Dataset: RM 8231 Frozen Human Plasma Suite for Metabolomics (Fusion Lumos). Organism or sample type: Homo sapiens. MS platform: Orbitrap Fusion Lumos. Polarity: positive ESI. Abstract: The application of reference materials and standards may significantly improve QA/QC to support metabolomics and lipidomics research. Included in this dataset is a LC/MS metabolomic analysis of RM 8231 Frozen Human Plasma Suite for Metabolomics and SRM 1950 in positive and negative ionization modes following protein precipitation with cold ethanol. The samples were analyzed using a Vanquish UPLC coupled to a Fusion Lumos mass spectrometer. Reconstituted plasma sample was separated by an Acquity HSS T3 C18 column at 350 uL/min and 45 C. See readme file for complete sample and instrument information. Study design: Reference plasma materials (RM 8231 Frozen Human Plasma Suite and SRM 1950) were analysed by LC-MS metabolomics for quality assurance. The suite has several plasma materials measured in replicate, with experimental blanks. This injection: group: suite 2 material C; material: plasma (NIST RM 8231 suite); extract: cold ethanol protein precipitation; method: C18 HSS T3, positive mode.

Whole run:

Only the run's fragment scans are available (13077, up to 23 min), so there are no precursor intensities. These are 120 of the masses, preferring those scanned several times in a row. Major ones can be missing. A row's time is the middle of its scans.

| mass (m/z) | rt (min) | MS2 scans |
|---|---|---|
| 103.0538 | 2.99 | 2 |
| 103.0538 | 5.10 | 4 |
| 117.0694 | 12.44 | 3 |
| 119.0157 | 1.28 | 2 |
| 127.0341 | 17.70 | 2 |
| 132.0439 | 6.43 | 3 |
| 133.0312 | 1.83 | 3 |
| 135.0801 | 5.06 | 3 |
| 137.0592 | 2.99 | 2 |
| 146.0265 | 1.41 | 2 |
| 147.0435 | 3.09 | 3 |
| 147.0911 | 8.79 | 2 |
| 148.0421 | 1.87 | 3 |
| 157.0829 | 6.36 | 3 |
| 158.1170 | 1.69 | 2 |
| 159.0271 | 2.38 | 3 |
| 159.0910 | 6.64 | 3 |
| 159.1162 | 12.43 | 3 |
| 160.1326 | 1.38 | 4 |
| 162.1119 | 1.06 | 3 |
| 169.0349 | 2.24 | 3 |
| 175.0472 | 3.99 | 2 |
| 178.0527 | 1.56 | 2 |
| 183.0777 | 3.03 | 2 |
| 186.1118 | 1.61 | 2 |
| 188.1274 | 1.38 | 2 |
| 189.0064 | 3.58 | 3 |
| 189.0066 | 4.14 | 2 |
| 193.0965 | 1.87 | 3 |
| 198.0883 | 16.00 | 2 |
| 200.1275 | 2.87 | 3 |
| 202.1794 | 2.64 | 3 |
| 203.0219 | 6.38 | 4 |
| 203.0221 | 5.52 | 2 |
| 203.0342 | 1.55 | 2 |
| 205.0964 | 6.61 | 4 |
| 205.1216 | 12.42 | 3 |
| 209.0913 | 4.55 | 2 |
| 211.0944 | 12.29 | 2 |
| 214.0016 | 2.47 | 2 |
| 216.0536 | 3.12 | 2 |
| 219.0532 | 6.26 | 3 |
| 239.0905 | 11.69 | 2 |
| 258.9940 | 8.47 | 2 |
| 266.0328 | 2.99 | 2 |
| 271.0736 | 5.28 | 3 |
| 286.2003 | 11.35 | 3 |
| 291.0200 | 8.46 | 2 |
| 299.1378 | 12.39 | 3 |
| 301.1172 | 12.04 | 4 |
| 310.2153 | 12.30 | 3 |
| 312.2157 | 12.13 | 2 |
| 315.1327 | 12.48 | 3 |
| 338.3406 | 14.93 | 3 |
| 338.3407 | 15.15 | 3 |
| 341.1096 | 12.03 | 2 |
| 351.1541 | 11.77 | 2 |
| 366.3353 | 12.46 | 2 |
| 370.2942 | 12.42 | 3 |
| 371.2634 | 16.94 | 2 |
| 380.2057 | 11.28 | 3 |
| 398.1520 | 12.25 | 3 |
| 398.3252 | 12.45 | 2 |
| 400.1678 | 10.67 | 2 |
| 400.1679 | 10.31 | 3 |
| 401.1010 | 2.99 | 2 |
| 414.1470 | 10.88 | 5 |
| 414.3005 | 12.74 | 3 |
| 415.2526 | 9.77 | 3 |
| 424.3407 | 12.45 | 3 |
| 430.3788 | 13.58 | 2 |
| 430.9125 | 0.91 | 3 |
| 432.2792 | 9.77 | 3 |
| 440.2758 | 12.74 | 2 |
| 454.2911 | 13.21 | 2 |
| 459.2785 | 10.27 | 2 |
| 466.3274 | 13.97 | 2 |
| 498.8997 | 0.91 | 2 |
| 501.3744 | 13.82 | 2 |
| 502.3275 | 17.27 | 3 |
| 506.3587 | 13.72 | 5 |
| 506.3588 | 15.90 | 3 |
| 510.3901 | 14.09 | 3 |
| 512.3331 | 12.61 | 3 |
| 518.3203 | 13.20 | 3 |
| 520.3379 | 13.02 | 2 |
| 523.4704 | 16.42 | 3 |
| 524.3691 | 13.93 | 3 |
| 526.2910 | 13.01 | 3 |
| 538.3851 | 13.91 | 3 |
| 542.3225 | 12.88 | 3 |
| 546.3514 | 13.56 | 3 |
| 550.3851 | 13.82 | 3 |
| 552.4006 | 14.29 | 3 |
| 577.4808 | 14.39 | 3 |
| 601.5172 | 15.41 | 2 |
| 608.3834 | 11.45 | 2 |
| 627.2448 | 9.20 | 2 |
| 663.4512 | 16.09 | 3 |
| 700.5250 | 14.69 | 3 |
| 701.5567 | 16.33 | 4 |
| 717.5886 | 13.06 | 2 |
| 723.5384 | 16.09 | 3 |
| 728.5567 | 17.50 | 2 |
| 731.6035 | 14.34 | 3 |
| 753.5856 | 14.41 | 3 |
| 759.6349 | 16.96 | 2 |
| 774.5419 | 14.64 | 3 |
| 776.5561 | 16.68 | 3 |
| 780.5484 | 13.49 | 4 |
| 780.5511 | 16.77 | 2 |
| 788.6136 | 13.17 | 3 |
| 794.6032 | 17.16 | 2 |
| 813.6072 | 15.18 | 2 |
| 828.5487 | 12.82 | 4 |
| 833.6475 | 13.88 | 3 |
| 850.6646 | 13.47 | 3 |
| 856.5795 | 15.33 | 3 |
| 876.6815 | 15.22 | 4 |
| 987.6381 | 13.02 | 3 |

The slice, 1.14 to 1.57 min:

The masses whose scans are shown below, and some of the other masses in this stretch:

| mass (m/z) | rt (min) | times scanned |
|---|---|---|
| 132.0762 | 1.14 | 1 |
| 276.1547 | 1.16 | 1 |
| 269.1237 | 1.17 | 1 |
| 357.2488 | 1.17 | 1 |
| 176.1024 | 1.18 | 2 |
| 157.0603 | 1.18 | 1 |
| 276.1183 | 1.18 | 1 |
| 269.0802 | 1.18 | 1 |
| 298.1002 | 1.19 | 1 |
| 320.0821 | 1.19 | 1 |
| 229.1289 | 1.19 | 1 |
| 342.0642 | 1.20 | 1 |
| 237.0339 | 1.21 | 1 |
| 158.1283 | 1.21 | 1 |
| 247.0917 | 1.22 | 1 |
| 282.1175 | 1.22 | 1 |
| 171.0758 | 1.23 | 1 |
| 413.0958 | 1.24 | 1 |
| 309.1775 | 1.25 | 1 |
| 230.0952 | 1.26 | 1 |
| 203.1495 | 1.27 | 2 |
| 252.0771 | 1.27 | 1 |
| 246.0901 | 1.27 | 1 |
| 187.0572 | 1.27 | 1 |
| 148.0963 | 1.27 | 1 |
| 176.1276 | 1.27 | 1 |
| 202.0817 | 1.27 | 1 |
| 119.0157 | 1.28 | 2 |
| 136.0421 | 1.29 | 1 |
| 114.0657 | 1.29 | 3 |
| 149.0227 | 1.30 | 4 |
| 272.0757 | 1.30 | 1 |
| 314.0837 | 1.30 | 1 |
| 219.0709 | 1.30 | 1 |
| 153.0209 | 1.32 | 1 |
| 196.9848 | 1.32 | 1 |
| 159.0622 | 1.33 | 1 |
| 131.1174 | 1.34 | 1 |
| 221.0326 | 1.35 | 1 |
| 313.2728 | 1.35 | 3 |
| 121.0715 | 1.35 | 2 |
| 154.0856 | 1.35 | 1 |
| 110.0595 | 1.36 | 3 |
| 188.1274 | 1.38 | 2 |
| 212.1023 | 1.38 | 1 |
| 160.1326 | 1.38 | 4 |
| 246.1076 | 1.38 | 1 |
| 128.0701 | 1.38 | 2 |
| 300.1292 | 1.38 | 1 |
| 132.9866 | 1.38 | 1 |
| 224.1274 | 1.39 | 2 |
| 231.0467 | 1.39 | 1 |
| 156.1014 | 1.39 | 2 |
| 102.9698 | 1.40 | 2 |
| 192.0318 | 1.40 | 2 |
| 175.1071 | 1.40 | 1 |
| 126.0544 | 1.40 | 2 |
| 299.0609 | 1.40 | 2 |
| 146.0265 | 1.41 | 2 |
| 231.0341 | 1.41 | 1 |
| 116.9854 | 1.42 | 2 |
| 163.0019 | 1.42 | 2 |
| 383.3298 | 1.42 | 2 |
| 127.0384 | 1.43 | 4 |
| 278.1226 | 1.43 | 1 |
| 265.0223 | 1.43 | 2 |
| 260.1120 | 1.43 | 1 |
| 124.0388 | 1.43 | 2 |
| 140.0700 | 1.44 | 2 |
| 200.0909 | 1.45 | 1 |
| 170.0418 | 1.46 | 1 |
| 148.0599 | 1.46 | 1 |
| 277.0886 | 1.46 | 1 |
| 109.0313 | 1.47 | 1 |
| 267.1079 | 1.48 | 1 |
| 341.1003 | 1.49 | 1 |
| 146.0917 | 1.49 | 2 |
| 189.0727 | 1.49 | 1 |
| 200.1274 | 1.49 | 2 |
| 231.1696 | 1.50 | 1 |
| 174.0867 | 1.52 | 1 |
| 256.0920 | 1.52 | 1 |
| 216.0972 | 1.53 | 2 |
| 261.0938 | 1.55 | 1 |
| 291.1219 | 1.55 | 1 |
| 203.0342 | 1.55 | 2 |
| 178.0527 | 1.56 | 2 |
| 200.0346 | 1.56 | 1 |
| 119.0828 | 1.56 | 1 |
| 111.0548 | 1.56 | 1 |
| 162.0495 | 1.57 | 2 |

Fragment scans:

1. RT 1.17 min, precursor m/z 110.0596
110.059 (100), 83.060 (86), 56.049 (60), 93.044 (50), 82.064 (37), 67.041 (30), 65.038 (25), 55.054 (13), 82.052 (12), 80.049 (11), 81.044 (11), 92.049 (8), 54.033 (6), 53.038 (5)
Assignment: Peaks explained: 82.064 C5H8N+, 56.049 C3H6N+. The ion is C6H8NO+. Confidence 1.00.

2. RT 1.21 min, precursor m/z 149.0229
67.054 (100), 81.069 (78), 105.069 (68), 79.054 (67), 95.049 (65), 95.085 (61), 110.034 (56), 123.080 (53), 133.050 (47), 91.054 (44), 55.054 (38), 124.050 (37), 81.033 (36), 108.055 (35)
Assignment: Tentative composition C8H5O3+. A better scan would help confirm this. Some main peaks are unassigned, so the spectrum may be mixed.

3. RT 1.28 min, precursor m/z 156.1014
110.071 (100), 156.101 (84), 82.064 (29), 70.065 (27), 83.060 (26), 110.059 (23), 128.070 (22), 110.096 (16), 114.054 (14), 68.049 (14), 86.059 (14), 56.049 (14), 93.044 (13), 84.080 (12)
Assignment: Peaks explained: 128.070 C6H10NO2+, 110.059 C6H8NO+, 82.064 C5H8N+, 70.065 C4H8N+. The ion is C8H14NO2+. Confidence 0.98.

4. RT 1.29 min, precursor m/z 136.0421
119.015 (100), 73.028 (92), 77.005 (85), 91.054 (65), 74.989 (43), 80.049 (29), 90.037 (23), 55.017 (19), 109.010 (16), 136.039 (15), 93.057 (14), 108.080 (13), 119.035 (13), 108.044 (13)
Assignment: Assigned ions: 119.015 C4H7O2S+, 73.028 C3H5O2+. Tentatively Methylcysteine, CSCC(N)C(=O)O (C4H9NO2S, [M+H]+). Confidence 0.58. Likely class: Carboxylic acids and derivatives.
Structure candidates for C4H9NO2S [M+H]+, most likely first:
  Methylcysteine, CSCC(N)C(=O)O 0.58
  not listed 0.42

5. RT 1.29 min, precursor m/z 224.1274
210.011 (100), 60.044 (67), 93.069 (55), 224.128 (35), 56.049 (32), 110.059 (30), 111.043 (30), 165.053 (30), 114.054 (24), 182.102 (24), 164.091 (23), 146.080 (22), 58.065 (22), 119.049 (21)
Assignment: Tentative composition C12H18NO3+. Confidence 0.53.

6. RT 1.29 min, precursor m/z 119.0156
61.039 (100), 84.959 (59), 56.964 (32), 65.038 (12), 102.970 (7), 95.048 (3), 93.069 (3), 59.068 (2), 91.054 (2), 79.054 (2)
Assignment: Comes out with scan 4, and the two masses fit one molecule, C4H9NO2S, as [M+H]+ there and [M+H-NH3]+ here. The ion is then C4H7O2S+.

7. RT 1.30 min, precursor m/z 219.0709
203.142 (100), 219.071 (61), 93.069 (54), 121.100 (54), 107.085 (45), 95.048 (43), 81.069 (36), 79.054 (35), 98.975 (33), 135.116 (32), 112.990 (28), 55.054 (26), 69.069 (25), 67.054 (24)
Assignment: Unknown.

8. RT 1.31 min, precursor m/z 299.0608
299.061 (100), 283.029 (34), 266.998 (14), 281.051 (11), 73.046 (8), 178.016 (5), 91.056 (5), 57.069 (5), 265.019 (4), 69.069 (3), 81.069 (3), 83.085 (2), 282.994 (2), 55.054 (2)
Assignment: By mass alone: 83.085 C6H11+, 81.069 C6H9+, 69.069 C5H9+, 57.069 C4H9+, 55.054 C4H7+.

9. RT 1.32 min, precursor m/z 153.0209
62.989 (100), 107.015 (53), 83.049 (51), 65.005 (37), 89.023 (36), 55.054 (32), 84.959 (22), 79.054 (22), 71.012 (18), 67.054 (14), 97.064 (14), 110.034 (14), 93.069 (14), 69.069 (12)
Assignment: C4H9O4S+; most likely C4H8O4S as [M+H]+. No structure assigned. Confidence 0.72.
Structure candidates for C4H8O4S [M+H]+, most likely first:
  2-hydroxy-3-methylsulfinylpropanoic acid, C[S+]([O-])CC(O)C(=O)O (in silico) 0.20
  not listed 0.80

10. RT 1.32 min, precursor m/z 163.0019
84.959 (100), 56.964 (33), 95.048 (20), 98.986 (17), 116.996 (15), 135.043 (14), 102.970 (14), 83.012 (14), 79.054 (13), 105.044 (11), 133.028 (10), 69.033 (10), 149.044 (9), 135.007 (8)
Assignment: Likely calcium adduct ion: CaC2H7N2O4+. Confidence 0.62.

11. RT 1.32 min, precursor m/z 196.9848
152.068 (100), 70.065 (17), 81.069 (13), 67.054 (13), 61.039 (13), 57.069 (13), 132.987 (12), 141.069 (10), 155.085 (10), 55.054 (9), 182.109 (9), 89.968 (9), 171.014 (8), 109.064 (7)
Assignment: Elutes with scan 9, and the two masses fit one molecule, C4H8O4S, as [M+H]+ there and [M+2Na-H]+ here. Going by this scan only: No confident match or formula.

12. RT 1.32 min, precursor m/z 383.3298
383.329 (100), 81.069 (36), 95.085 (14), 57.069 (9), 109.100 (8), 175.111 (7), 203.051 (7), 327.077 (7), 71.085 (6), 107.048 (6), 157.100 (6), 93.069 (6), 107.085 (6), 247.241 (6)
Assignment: Assigned ions: 95.085 C7H11+, 81.069 C6H9+, 57.069 C4H9+. [M+H]+ of C27H42O; a weak lead is 3,5-cholestadien-7-one, CC(C)CCCC(C)C1CCC2C3C(=O)C=C4C=CCCC4(C)C3CCC12C or something close to it. Confidence 0.51. Likely class: Steroids and steroid derivatives.
Structure candidates for C27H42O [M+H]+, most likely first:
  3,5-cholestadien-7-one, CC(C)CCCC(C)C1CCC2C3C(=O)C=C4C=CCCC4(C)C3CCC12C 0.41
  CC(C)CCCC(C)C1CCC2C3=CC=C4CC(=O)CCC4(C)C3CCC21C 0.20
  CC(C)CCCC(C)C1CCC2C3=CC(=O)C4CC=CCC4(C)C3CCC21C 0.06
  not listed 0.33

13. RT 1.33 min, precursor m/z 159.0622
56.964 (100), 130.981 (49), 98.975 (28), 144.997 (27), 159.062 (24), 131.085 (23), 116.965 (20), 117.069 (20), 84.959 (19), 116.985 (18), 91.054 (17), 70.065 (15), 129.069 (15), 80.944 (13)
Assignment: Not annotated.

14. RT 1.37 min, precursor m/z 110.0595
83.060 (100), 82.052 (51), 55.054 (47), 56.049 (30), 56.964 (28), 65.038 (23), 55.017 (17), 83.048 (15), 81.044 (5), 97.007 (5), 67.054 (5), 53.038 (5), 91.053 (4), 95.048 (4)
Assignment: The ion is C6H8NO+. A better scan would help confirm this. Some main peaks are unassigned, so the spectrum may be mixed.

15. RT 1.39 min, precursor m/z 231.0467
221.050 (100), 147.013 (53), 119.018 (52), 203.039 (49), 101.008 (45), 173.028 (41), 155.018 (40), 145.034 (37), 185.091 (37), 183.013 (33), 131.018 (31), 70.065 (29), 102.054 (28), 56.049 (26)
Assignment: By mass alone: 56.049 C3H6N+.

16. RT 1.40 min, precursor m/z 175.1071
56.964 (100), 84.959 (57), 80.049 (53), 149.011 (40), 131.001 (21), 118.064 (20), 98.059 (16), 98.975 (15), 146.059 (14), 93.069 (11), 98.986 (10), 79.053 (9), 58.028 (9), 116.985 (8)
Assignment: The ion is C7H15N2O3+. A better scan would help confirm this. Some main peaks are unassigned, so the spectrum may be mixed.

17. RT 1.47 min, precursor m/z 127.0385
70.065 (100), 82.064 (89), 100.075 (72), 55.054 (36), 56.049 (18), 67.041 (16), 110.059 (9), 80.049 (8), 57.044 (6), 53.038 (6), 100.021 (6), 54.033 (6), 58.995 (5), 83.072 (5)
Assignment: By mass alone: 57.044 C2H5N2+, 55.054 C4H7+, 54.033 C3H4N+, 53.038 C4H5+.

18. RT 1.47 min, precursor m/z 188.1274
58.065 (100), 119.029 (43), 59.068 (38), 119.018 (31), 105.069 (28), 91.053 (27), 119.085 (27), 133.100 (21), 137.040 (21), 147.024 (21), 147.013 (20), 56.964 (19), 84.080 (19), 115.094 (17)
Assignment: Tentative composition C9H18NO3+. Some main peaks are unassigned, so the spectrum may be mixed.

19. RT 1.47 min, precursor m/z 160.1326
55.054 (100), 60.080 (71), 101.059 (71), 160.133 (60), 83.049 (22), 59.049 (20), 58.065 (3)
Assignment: Assigned product ions: 60.080 C3H10N+, 55.054 C4H7+. The ion is C8H18NO2+. Confidence 1.00.

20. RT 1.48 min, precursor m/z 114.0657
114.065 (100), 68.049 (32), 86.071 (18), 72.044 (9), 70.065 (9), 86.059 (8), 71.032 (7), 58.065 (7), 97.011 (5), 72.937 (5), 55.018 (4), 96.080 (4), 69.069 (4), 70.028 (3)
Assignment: Peaks explained: 86.071 C3H8N3+, 72.044 C3H6NO+. C4H8N3O+; most likely C4H7N3O as [M+H]+. No structure assigned.

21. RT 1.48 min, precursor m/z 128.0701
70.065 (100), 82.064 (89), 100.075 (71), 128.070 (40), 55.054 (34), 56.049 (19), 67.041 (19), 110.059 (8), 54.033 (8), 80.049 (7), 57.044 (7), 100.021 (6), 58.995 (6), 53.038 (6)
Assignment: The ion is C6H10NO2+. Confidence 0.99.

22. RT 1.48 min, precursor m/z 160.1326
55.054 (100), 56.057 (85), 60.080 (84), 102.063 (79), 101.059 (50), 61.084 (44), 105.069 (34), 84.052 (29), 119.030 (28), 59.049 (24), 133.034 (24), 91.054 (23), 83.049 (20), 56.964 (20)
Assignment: The ion is C8H18NO2+. Some main peaks are unassigned, so the spectrum may be mixed.

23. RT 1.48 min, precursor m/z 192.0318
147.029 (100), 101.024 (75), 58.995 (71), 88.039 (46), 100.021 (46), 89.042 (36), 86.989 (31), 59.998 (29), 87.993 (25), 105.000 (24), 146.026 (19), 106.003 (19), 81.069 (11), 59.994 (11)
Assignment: C6H10NO4S+; most likely C6H9NO4S as [M+H]+. No structure assigned. Confidence 0.93.
Structure candidates for C6H9NO4S [M+H]+, most likely first:
  2-methyl-1,3-thiazolidine-2,4-dicarboxylic acid, CC1(C(=O)O)NC(C(=O)O)CS1 0.27
  2-(carboxymethyl)-1,3-thiazolidine-4-carboxylic acid, O=C(O)CC1NC(C(=O)O)CS1 0.09
  thiomorpholine-3,5-dicarboxylic acid, O=C(O)C1CSCC(C(=O)O)N1 0.08
  not listed 0.56

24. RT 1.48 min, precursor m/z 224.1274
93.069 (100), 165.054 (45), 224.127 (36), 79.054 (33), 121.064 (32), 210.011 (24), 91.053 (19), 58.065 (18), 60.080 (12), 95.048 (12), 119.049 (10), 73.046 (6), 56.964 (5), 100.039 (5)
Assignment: Fragments: 165.054 C9H9O3+, 121.064 C8H9O+, 93.069 C7H9+, 79.054 C6H7+. The ion is C12H18NO3+. Confidence 1.00.
Structure candidates for C12H18NO3 [M]+, most likely first:
  tyrosine betaine, C[N+](C)(C)C(Cc1ccc(O)cc1)C(=O)O 0.10
  C[N+](C)(C)CC(OC(=O)O)c1ccccc1 (in silico) 0.05
  not listed 0.85

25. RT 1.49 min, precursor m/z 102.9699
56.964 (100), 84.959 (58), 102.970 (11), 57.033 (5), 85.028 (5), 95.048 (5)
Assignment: Likely calcium adduct ion: CaCH3O3+. Confidence 0.91.

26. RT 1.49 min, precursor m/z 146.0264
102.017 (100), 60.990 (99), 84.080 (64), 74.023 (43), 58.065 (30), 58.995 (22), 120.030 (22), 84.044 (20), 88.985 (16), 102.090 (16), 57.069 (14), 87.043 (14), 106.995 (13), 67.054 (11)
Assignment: The ion is C5H8NO2S+. A better scan would help confirm this. Some main peaks are unassigned, so the spectrum may be mixed.

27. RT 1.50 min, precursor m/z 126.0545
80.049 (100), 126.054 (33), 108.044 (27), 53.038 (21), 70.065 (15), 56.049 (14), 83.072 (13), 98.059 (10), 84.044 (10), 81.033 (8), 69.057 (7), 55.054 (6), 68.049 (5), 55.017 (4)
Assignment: Assigned product ions: 108.044 C6H6NO+, 98.059 C5H8NO+, 80.049 C5H6N+, 70.065 C4H8N+, 56.049 C3H6N+, 53.038 C4H5+. C6H8NO2+; most likely C6H7NO2 as [M+H]+. No structure assigned. Confidence 0.77.
Structure candidates for C6H7NO2 [M+H]+, most likely first:
  4-Aminocatechol, Nc1ccc(O)c(O)c1 0.12
  4-iminocyclohexa-1,5-diene-1,3-diol, N=C1C=CC(O)=CC1O 0.04
  3-aminobenzene-1,2-diol, Nc1cccc(O)c1O 0.03
  not listed 0.81

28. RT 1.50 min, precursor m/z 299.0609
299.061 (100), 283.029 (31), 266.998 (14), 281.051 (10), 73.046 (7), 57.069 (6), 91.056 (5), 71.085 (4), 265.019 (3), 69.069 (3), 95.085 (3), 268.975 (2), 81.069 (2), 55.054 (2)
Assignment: By mass alone: 95.085 C7H11+, 81.069 C6H9+, 71.085 C5H11+, 69.069 C5H9+, 57.069 C4H9+.

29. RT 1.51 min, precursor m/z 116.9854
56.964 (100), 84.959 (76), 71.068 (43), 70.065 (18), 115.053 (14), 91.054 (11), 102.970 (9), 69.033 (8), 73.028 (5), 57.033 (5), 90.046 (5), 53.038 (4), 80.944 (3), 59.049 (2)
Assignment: Likely calcium adduct ion: CaC2H5O3+. Confidence 0.73.

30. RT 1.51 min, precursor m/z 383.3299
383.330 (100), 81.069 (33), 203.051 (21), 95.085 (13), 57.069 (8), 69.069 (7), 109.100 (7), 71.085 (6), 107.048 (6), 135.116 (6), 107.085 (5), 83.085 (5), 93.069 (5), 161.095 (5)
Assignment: [M+H]+ of C27H42O; a weak lead is 3,5-cholestadien-7-one, CC(C)CCCC(C)C1CCC2C3C(=O)C=C4C=CCCC4(C)C3CCC12C or something close to it. Confidence 0.51. Likely class: Steroids and steroid derivatives.
Structure candidates for C27H42O [M+H]+, most likely first:
  3,5-cholestadien-7-one, CC(C)CCCC(C)C1CCC2C3C(=O)C=C4C=CCCC4(C)C3CCC12C 0.41
  CC(C)CCCC(C)C1CCC2C3=CC=C4CC(=O)CCC4(C)C3CCC21C 0.20
  CC(C)CCCC(C)C1CCC2C3=CC(=O)C4CC=CCC4(C)C3CCC21C 0.06
  not listed 0.33

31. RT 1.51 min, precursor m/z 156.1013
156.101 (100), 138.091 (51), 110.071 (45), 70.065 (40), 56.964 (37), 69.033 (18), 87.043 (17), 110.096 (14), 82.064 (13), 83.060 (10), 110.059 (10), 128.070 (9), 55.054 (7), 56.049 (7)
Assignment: Fragment formulas: 138.091 C8H12NO+, 70.065 C4H8N+. The ion is C8H14NO2+. Confidence 0.99.

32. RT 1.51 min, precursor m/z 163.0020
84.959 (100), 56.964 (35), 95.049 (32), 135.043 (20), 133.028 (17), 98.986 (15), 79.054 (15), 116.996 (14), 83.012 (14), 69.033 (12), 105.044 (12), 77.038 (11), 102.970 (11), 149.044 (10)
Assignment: Likely calcium adduct ion: CaC2H7N2O4+. Confidence 0.62.

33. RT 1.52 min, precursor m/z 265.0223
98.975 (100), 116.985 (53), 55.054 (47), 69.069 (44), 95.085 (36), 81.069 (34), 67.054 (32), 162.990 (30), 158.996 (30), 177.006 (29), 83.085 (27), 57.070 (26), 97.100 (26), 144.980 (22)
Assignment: Likely calcium adduct ion: CaC7H13O8+. A better scan would help confirm this. Confidence 0.90.

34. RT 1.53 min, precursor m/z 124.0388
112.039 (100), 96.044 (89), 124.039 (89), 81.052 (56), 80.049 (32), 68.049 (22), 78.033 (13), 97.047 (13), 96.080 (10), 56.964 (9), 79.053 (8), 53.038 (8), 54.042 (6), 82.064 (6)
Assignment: Assigned product ions: 96.044 C5H6NO+, 80.049 C5H6N+, 78.033 C5H4N+, 68.049 C4H6N+. C6H6NO2+; most likely C6H5NO2 as [M+H]+. No structure assigned. Confidence 0.81.

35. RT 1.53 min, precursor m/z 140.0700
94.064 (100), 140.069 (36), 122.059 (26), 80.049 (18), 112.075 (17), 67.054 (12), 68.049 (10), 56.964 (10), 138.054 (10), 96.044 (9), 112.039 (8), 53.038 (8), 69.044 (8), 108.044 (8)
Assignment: Fragments: 122.059 C7H8NO+, 112.075 C6H10NO+, 94.064 C6H8N+, 80.049 C5H6N+. The ion is C7H10NO2+. Confidence 1.00.

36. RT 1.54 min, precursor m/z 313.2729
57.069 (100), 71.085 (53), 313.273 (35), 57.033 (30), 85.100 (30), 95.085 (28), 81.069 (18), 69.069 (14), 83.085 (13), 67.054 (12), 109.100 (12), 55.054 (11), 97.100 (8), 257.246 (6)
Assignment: Assigned product ions: 95.085 C7H11+, 85.100 C6H13+, 81.069 C6H9+, 71.085 C5H11+, 57.069 C4H9+, 57.033 C3H5O+. [M+H-H2O]+ of MG 16:0, C19H38O4. Confidence 0.92.

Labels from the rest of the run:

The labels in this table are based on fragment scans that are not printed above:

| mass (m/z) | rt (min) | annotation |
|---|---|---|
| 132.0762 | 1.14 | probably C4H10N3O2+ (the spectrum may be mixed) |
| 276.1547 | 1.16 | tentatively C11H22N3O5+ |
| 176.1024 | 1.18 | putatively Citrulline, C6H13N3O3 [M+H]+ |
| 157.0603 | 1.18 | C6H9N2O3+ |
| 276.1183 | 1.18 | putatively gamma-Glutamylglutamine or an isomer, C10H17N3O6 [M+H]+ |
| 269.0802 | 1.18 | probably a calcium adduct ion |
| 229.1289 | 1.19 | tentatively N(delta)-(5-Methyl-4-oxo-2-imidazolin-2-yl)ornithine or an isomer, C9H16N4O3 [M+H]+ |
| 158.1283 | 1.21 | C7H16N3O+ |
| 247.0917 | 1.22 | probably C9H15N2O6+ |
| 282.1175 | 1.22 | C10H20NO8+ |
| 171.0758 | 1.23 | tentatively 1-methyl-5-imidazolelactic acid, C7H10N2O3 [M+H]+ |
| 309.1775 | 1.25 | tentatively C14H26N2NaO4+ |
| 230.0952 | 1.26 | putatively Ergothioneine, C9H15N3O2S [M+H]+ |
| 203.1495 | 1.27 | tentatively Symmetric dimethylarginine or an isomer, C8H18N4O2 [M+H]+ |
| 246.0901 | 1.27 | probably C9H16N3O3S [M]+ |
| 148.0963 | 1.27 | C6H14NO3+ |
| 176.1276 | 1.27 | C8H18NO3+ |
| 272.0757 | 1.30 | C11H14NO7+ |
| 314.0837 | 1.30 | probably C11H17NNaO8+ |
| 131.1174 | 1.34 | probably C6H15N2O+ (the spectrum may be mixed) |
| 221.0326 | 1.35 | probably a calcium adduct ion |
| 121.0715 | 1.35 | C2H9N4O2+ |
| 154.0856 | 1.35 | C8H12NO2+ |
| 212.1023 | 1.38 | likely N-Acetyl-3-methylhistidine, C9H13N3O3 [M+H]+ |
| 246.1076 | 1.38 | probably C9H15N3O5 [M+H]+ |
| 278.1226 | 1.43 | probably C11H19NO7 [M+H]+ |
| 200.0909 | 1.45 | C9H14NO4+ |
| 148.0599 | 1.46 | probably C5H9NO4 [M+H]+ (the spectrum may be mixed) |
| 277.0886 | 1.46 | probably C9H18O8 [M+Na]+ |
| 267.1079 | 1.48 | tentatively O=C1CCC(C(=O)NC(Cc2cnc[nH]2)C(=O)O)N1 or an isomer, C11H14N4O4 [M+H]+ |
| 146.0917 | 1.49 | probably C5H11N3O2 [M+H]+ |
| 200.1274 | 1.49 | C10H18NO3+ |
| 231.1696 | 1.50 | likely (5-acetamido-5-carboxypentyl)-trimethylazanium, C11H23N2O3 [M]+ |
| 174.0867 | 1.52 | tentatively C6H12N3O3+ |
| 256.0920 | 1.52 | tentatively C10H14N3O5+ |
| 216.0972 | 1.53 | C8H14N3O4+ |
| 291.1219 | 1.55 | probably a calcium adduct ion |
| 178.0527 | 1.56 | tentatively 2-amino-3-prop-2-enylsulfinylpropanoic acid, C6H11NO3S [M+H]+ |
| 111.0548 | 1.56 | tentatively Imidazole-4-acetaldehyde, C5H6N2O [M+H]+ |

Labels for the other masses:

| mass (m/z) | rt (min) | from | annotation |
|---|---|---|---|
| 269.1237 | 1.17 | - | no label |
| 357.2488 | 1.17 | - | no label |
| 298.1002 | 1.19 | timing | probably [M+Na]+ of the molecule that gives 276.1183 (putatively gamma-Glutamylglutamine or an isomer) |
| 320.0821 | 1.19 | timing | probably [M+2Na-H]+ of the molecule that gives 276.1183 (putatively gamma-Glutamylglutamine or an isomer) |
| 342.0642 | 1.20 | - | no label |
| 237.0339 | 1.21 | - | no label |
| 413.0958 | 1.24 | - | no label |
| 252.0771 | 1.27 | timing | probably [M+Na]+ of the molecule that gives 230.0952 (putatively Ergothioneine) |
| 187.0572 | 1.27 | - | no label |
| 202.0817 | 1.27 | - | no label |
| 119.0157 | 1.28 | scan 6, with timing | probably [M+H-NH3]+ of the molecule that gives 136.0421 (tentatively Methylcysteine) |
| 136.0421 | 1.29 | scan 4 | tentatively Methylcysteine, C4H9NO2S [M+H]+ |
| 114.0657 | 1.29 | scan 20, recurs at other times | probably C4H7N3O [M+H]+ (perhaps background, or a peak's tail) |
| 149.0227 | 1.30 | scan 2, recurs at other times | tentatively C8H5O3+ (the spectrum may be mixed) (perhaps background, or a peak's tail) |
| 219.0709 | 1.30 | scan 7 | no label |
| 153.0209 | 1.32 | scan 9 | probably C4H8O4S [M+H]+ |
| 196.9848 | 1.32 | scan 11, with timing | probably [M+2Na-H]+ of the molecule that gives 153.0209 (C4H8O4S) |
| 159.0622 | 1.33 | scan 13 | no label |
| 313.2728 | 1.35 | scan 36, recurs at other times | MG 16:0, C19H38O4 [M+H-H2O]+ (perhaps background, or a peak's tail) |
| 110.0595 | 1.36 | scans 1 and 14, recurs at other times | C6H8NO+ (perhaps background, or a peak's tail) |
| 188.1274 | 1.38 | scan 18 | tentatively C9H18NO3+ (the spectrum may be mixed) |
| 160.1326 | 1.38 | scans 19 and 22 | C8H18NO2+ |
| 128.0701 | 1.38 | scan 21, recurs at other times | C6H10NO2+ (perhaps background, or a peak's tail) |
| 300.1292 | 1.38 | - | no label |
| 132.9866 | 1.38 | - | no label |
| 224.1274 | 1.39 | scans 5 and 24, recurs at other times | tentatively C12H18NO3+ (perhaps background, or a peak's tail) |
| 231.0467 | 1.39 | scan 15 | no label |
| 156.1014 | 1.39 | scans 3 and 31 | C8H14NO2+ |
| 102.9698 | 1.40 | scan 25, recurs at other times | probably a calcium adduct ion (perhaps background, or a peak's tail) |
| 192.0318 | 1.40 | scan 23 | probably C6H9NO4S [M+H]+ |
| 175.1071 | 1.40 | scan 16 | probably C7H15N2O3+ (the spectrum may be mixed) |
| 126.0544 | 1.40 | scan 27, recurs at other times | probably C6H7NO2 [M+H]+ (perhaps background, or a peak's tail) |
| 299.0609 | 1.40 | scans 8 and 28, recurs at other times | no label (perhaps background, or a peak's tail) |
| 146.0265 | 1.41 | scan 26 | probably C5H8NO2S+ (the spectrum may be mixed) |
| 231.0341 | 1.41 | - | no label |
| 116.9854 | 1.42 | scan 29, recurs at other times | probably a calcium adduct ion (perhaps background, or a peak's tail) |
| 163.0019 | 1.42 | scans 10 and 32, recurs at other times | probably a calcium adduct ion (perhaps background, or a peak's tail) |
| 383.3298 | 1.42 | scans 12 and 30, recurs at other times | tentatively 3,5-cholestadien-7-one or an isomer, C27H42O [M+H]+ (perhaps background, or a peak's tail) |
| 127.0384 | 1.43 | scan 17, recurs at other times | no label (perhaps background, or a peak's tail) |
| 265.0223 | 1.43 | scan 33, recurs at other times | probably a calcium adduct ion (perhaps background, or a peak's tail) |
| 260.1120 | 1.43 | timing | probably [M+H-H2O]+ of the molecule that gives 278.1226 (C11H19NO7) |
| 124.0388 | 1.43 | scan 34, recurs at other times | probably C6H5NO2 [M+H]+ (perhaps background, or a peak's tail) |
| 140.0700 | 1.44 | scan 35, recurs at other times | C7H10NO2+ (perhaps background, or a peak's tail) |
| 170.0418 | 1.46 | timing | probably [M+Na]+ of the molecule that gives 148.0599 (C5H9NO4) |
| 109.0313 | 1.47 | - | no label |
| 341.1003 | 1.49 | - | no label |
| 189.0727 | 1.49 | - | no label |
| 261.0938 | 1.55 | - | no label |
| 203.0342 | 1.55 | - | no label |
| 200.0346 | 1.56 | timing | probably [M+Na]+ of the molecule that gives 178.0527 (tentatively 2-amino-3-prop-2-enylsulfinylpropanoic acid) |
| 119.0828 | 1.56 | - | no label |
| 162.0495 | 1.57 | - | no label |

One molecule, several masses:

- At 1.18 min, 3 masses probably come from one molecule, putatively gamma-Glutamylglutamine or an isomer (C10H17N3O6): 276.1183 [M+H]+, 298.1002 [M+Na]+ and 320.0821 [M+2Na-H]+.
- At 1.26 min, 2 masses probably come from one molecule, putatively Ergothioneine (C9H15N3O2S): 230.0952 [M+H]+ and 252.0771 [M+Na]+.
- At 1.29 min, 2 masses probably come from one molecule, tentatively Methylcysteine (C4H9NO2S): 136.0421 [M+H]+ and 119.0157 [M+H-NH3]+.
- At 1.32 min, 2 masses probably come from one molecule, C4H8O4S: 153.0209 [M+H]+ and 196.9848 [M+2Na-H]+.
- At 1.43 min, 2 masses probably come from one molecule, C11H19NO7: 278.1226 [M+H]+ and 260.1120 [M+H-H2O]+.
- At 1.46 min, 2 masses probably come from one molecule, C5H9NO4: 148.0599 [M+H]+ and 170.0418 [M+Na]+.
- At 1.56 min, 2 masses probably come from one molecule, tentatively 2-amino-3-prop-2-enylsulfinylpropanoic acid (C6H11NO3S): 178.0527 [M+H]+ and 200.0346 [M+Na]+.